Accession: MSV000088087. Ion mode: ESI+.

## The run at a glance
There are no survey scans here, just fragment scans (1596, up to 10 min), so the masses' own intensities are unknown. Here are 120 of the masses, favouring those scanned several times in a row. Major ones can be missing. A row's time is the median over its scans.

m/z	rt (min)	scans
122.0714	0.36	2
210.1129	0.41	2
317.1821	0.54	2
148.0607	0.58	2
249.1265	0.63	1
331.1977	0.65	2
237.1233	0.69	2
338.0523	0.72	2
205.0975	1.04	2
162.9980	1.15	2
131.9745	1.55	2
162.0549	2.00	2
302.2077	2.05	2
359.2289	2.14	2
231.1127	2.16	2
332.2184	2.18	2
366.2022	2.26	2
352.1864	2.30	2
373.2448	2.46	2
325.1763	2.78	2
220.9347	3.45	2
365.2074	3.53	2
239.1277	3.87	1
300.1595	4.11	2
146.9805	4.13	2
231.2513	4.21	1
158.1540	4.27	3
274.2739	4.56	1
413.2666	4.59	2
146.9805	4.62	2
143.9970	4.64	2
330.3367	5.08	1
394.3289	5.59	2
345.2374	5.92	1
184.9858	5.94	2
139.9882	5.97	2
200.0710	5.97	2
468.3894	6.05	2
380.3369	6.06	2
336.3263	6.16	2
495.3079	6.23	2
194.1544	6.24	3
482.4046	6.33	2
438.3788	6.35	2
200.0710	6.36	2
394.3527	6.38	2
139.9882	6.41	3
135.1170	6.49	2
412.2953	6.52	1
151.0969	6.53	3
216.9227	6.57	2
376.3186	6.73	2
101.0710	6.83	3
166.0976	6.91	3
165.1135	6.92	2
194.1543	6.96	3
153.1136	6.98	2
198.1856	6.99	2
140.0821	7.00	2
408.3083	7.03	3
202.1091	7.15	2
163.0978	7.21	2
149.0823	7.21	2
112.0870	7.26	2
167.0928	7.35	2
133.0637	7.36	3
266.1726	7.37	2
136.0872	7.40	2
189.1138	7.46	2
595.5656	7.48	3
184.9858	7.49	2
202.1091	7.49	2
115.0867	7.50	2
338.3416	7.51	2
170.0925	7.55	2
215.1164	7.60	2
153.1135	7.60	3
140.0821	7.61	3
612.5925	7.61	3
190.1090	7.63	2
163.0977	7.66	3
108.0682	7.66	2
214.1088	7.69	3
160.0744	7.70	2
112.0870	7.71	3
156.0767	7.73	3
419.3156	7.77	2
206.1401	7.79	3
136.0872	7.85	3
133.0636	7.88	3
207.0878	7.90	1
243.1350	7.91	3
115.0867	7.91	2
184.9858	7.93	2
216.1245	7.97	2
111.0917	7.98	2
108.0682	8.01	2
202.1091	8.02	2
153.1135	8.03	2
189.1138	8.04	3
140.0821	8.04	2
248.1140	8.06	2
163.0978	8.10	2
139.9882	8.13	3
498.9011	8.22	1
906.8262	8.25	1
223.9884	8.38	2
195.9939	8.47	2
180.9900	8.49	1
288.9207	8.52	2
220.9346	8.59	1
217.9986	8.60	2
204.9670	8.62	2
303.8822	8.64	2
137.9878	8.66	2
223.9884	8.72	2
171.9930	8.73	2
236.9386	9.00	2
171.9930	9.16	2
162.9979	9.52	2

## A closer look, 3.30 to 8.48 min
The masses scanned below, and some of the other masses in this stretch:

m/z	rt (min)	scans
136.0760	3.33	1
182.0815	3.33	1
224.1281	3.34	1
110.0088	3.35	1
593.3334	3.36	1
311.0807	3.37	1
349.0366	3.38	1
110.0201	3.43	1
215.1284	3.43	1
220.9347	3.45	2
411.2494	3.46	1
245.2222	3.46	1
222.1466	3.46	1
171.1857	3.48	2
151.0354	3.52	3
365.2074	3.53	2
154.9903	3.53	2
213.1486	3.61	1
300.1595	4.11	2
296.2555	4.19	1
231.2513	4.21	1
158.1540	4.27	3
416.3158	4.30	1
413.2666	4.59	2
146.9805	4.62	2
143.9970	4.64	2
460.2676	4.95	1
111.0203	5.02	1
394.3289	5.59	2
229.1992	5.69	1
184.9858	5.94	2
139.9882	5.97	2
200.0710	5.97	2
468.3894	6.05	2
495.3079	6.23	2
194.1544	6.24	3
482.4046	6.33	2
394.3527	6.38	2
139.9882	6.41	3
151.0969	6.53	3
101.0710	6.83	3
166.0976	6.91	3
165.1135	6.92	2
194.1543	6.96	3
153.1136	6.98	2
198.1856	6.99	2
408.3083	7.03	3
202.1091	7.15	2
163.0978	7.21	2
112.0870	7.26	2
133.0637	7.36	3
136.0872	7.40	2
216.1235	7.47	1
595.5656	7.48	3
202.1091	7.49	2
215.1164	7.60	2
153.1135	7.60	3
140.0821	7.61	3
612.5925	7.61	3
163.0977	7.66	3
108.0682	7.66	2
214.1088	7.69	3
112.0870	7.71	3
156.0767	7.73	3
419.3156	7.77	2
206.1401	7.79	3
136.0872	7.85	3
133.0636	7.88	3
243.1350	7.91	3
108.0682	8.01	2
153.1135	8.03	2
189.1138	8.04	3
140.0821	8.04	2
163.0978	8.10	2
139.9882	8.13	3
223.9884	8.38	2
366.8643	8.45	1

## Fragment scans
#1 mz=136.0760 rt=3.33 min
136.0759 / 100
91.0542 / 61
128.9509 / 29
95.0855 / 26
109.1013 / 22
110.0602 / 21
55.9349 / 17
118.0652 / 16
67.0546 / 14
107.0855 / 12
The ion is C8H10NO+.

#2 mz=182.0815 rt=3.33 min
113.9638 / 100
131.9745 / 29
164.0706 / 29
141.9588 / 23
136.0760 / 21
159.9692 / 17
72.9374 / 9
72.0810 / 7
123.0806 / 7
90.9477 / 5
Tentative composition C9H12NO3+. Much of the strong signal is not assigned to this ion.

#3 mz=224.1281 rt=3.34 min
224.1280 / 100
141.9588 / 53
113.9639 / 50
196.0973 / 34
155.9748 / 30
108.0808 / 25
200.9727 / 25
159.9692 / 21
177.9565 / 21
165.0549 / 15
Tentative composition C12H18NO3+. Much of the strong signal is not assigned to this ion.

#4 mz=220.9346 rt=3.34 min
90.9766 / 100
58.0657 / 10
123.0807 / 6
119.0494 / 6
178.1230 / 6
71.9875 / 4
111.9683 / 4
Formula: undetermined. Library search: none.

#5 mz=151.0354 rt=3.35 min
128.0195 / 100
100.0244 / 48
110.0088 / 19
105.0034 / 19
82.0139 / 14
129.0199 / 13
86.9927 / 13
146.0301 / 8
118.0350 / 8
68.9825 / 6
Likely magnesium adduct ion: MgC5H7N2O2+. Estimated probability 0.79.

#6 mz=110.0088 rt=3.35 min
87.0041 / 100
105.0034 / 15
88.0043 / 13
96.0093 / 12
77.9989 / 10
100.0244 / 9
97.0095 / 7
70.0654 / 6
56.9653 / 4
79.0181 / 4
Likely magnesium adduct ion: MgC3H4NO2+. Estimated probability 0.94.

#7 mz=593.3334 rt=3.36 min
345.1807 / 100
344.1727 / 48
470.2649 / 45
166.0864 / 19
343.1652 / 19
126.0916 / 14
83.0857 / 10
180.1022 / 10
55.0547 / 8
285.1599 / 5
Ion C33H45N4O6+, likely [M+H]+ of C33H44N4O6; structure open. Estimated probability 0.82. Class: Tetrapyrroles and derivatives. A better scan would help confirm this.
Possible structures for C33H44N4O6 [M+H]+ (probability):
- CCC1=C(C)C(=O)NC1CC1=NC(=Cc2[nH]c(CC3NC(=O)C(CC)C3C)c(C)c2CCC(=O)O)C(CCC(=O)O)=C1C (in silico) 10%
- CCC=C(C)C(Cc1[nH]c(C=C2N=C(CC3NC(=O)C(C)=C3CC)C(C)=C2CCC(=O)O)c(CCC(=O)O)c1C)NC=O 3%
- none of these 87%
Assigned peaks:
- 470.2649: C26H36N3O5+
- 345.1807: C19H25N2O4+
- 344.1727: C19H24N2O4+•
- 343.1652: C19H23N2O4+
- 285.1599: C17H21N2O2+
- 180.1022: C10H14NO2+
- 166.0864: C9H12NO2+
- 126.0916: C7H12NO+
- 83.0857: C6H11+
- 55.0547: C4H7+

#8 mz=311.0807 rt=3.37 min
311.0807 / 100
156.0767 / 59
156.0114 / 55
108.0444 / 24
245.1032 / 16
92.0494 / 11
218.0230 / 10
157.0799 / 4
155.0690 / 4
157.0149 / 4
Level 2: Sulfadimethoxine | C12H14N4O4S | [M+H]+ | COc1cc(NS(=O)(=O)c2ccc(N)cc2)nc(OC)n1 The isomer Sulfadoxine (COc1ncnc(NS(=O)(=O)c2ccc(N)cc2)c1OC) fits about as well. Belongs to Benzene and substituted derivatives.
Assigned peaks:
- 311.0807: C12H15N4O4S+ precursor
- 245.1032: C12H13N4O2+ (H2O2S lost)
- 218.0230: C6H8N3O4S+ (C6H7N lost)
- 156.0767: C6H10N3O2+
- 156.0114: C6H6NO2S+
- 108.0444: C6H6NO+
- 92.0494: C6H6N+

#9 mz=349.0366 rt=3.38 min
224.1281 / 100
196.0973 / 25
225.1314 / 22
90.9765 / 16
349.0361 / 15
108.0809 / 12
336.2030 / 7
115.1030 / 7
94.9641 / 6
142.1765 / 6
Comes out with scan 8, and together they fit one molecule, C12H14N4O4S, as [M+H]+ there and [M+K]+ here. That would make the ion C12H14KN4O4S+.

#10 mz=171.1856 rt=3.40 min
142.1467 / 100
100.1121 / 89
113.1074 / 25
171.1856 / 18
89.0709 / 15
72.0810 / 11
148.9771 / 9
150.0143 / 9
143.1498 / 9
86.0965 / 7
Ion C10H23N2+, likely [M+H]+ of C10H22N2; structure open. Estimated probability 0.87.
Possible structures for C10H22N2 [M+H]+ (probability):
- N,N,N',N'-tetraethylethene-1,2-diamine, CCN(C=CN(CC)CC)CC 15%
- none of these 85%
Assigned peaks:
- 171.1856: C10H23N2+ precursor
- 113.1074: C6H13N2+ (C4H10 lost)
- 100.1121: C6H14N+ (C4H9N lost)
- 86.0965: C5H12N+ (C5H11N lost)
- 72.0810: C4H10N+ (C6H13N lost)

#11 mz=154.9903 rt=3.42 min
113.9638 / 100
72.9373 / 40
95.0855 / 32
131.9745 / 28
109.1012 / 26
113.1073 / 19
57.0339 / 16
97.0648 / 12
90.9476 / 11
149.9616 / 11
Likely iron adduct ion: FeC4H7N2O+. Estimated probability 0.96.

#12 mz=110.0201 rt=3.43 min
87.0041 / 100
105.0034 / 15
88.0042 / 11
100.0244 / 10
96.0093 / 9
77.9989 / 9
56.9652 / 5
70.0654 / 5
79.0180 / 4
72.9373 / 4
Likely inorganic or metal-containing ion. Estimated probability 0.91.

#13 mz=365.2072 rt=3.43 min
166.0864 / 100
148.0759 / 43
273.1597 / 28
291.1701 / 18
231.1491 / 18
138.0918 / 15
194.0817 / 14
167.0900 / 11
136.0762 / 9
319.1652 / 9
Tentative composition C19H29N2O5+. Estimated probability 0.75.
Assigned peaks:
- 319.1652: C17H23N2O4+ (C2H6O lost)
- 291.1701: C16H23N2O3+ (C3H6O2 lost)
- 273.1597: C16H21N2O2+ (C3H8O3 lost)
- 231.1491: C14H19N2O+
- 194.0817: C10H12NO3+
- 166.0864: C9H12NO2+
- 148.0759: C9H10NO+
- 138.0918: C8H12NO+
- 136.0762: C8H10NO+

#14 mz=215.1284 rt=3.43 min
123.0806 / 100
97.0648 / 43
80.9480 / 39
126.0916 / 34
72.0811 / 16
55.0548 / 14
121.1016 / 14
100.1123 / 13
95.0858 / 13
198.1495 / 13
Ion C11H19O4+, likely [M+H]+ of C11H18O4; structure open. Estimated probability 0.77.
Possible structures for C11H18O4 [M+H]+ (probability):
- COC1OC2(C)CC3CCCCC31OO2 12%
- none of these 88%
Assigned peaks:
- 123.0806: C8H11O+ (C3H8O3 lost)
- 121.1016: C9H13+ (C2H6O4 lost)
- 97.0648: C6H9O+
- 95.0858: C7H11+
- 55.0548: C4H7+

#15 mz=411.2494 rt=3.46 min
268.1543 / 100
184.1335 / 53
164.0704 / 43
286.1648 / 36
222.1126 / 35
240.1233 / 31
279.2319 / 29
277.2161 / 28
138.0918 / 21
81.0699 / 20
Tentative composition C21H35N2O6+. Estimated probability 0.59.
Assigned peaks:
- 286.1648: C14H24NO5+
- 279.2319: C18H31O2+
- 277.2161: C18H29O2+
- 268.1543: C14H22NO4+
- 240.1233: C12H18NO4+
- 222.1126: C12H16NO3+
- 184.1335: C10H18NO2+
- 164.0704: C9H10NO2+
- 138.0918: C8H12NO+
- 81.0699: C6H9+

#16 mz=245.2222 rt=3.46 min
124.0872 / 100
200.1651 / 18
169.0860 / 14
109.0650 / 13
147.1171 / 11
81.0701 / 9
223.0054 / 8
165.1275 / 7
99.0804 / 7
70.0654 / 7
Losses from the precursor: C2H7N to 200.1651. Small ions: 99.0804 C6H11O+, 70.0654 C4H8N+. Formula: undetermined. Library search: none.

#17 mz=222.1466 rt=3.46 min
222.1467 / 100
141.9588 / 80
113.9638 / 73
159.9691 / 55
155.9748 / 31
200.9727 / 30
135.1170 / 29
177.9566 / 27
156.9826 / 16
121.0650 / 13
The ion is C11H21NNaO2+. This ion alone may not settle the call. Much of the strong signal is not assigned to this ion.

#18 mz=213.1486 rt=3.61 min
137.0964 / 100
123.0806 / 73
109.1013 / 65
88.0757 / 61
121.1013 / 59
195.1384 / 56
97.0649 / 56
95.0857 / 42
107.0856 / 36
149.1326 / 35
Losses from the precursor: H2O to 195.1384, CH2O2 + H2O to 149.1326. Small ions: 149.1326 C11H17+, 137.0964 C9H13O+, 123.0806 C8H11O+, 121.1013 C9H13+, 109.1013 C8H13+, 107.0856 C8H11+, 97.0649 C6H9O+, 95.0857 C7H11+. Formula: undetermined. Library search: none.

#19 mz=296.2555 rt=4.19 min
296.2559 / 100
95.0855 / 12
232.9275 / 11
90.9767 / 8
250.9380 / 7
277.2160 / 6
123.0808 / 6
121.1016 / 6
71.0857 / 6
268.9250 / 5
Tentative composition C16H35NNaO2+. This ion alone may not settle the call.

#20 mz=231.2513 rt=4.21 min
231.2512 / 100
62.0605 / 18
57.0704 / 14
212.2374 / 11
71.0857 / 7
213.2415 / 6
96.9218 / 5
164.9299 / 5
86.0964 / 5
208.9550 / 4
Tentative composition C14H32NO+. The selected precursor is its M+1 isotope peak. Estimated probability 0.71.

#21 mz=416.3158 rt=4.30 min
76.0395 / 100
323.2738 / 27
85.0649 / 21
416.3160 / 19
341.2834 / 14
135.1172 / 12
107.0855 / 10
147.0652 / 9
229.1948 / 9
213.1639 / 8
Likely Glycolithocholic acid, CC(CCC(=O)NCC(=O)O)C1CCC2C3CCC4CC(O)CCC4(C)C3CCC12C or a close isomer (C26H43NO4, [M+H-H2O]+). Estimated probability 0.86. Class: Steroids and steroid derivatives.
Possible structures (probability):
- Glycolithocholic acid, CC(CCC(=O)NCC(=O)O)C1CCC2C3CCC4CC(O)CCC4(C)C3CCC12C as [M+H-H2O]+ 48%
- CC(CCC(=O)NCC(=O)O)C1CCC2C3CCC4CC=CCC4(C)C3CCC12C as [M+H]+ (in silico) 3%
- none of these 49%
Assigned peaks:
- 416.3160: C26H42NO3+ precursor
- 341.2834: C24H37O+ (C2H5NO2 lost)
- 323.2738: C24H35+ (C2H7NO3 lost)
- 229.1948: C17H25+
- 213.1639: C16H21+
- 135.1172: C10H15+
- 107.0855: C8H11+
- 85.0649: C5H9O+
- 76.0395: C2H6NO2+

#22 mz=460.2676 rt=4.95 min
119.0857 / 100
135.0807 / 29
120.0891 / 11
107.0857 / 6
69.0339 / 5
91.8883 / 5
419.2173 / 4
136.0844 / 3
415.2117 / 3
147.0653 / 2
Small ions: 135.0807 C9H11O+, 119.0857 C9H11+, 107.0857 C8H11+, 69.0339 C4H5O+. Formula: undetermined. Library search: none.

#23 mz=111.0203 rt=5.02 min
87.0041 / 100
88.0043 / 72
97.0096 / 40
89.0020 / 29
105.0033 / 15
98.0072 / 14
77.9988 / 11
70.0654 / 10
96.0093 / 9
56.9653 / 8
Formula: undetermined. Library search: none.

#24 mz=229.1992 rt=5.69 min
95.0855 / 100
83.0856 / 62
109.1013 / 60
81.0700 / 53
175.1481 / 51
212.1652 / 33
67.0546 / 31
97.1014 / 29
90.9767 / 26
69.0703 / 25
The ion is C13H26NO2+. The selected precursor is its M+1 isotope peak. Estimated probability 0.98.

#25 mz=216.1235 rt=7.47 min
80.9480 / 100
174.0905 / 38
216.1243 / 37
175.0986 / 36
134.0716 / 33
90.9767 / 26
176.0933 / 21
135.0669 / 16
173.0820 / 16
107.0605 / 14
Small ions: 173.0820 C9H9N4+, 135.0669 C6H7N4+, 134.0716 C7H8N3+, 107.0605 C6H7N2+. Formula: undetermined. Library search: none.

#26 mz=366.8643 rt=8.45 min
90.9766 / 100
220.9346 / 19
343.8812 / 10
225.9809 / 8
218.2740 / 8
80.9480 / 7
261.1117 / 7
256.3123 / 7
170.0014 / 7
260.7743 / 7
Likely inorganic or metal-containing ion. Estimated probability 0.80.

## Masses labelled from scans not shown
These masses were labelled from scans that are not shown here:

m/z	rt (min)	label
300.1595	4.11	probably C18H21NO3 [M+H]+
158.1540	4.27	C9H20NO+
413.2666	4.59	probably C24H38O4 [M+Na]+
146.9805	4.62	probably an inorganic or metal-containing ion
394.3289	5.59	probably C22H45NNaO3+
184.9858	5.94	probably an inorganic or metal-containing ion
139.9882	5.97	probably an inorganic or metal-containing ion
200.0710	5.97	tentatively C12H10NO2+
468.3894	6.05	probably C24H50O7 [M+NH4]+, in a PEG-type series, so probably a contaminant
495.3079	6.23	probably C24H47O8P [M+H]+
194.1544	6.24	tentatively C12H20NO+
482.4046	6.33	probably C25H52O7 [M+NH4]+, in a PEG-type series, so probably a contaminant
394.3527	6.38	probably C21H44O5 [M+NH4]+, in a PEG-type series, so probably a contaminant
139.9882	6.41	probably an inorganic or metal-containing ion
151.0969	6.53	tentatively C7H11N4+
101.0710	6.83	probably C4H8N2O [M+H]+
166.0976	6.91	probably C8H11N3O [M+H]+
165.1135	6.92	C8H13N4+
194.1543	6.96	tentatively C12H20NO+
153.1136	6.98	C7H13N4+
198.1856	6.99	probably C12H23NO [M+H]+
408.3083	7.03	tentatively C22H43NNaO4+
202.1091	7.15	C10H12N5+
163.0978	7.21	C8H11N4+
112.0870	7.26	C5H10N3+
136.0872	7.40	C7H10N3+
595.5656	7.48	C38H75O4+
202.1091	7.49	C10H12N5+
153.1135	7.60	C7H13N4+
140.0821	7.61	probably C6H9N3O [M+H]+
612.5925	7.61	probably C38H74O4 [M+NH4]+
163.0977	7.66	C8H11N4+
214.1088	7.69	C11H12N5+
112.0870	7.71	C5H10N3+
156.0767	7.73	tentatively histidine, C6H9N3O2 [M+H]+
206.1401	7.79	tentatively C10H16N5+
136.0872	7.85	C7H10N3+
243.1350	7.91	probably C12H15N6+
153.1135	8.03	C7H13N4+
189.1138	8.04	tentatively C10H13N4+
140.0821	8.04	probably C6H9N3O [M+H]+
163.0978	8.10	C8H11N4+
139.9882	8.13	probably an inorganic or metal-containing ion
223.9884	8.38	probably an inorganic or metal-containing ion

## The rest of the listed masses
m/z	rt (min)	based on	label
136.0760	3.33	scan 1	probably C8H10NO+
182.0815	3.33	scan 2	tentatively C9H12NO3+ (the spectrum may be mixed)
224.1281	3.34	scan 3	tentatively C12H18NO3+ (the spectrum may be mixed)
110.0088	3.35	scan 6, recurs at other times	probably a magnesium adduct ion (perhaps background, or a peak's tail)
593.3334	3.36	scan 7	probably C33H44N4O6 [M+H]+
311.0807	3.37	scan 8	putatively Sulfadimethoxine or an isomer, C12H14N4O4S [M+H]+, often an added standard
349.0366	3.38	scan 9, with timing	probably [M+K]+ of the molecule that gives 311.0807 (putatively Sulfadimethoxine or an isomer), often an added standard
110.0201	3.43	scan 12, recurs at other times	probably an inorganic or metal-containing ion (perhaps background, or a peak's tail)
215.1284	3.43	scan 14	probably C11H18O4 [M+H]+
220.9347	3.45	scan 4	no label
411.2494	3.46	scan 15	tentatively C21H35N2O6+
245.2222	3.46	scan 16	no label
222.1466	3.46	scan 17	probably C11H21NNaO2+ (the spectrum may be mixed)
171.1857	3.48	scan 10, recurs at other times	probably C10H22N2 [M+H]+ (perhaps background, or a peak's tail)
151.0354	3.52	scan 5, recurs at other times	probably a magnesium adduct ion (perhaps background, or a peak's tail)
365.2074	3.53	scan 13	tentatively C19H29N2O5+
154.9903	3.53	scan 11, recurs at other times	probably an iron adduct ion (perhaps background, or a peak's tail)
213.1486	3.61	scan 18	no label
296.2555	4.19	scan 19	tentatively C16H35NNaO2+
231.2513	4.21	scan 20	perhaps an isotope peak of C14H32NO+
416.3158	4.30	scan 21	likely Glycolithocholic acid or an isomer, C26H43NO4 [M+H-H2O]+
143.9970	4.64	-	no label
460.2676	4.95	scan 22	no label
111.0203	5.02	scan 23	no label
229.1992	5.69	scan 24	perhaps an isotope peak of C13H26NO2+
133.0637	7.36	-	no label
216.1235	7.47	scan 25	no label
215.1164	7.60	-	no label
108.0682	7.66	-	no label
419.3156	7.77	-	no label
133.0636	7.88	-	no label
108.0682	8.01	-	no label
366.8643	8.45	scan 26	probably an inorganic or metal-containing ion

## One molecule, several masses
- At 3.37 min, 2 masses probably come from one molecule, putatively Sulfadimethoxine or an isomer (C12H14N4O4S), often an added standard: 311.0807 [M+H]+ and 349.0366 [M+K]+.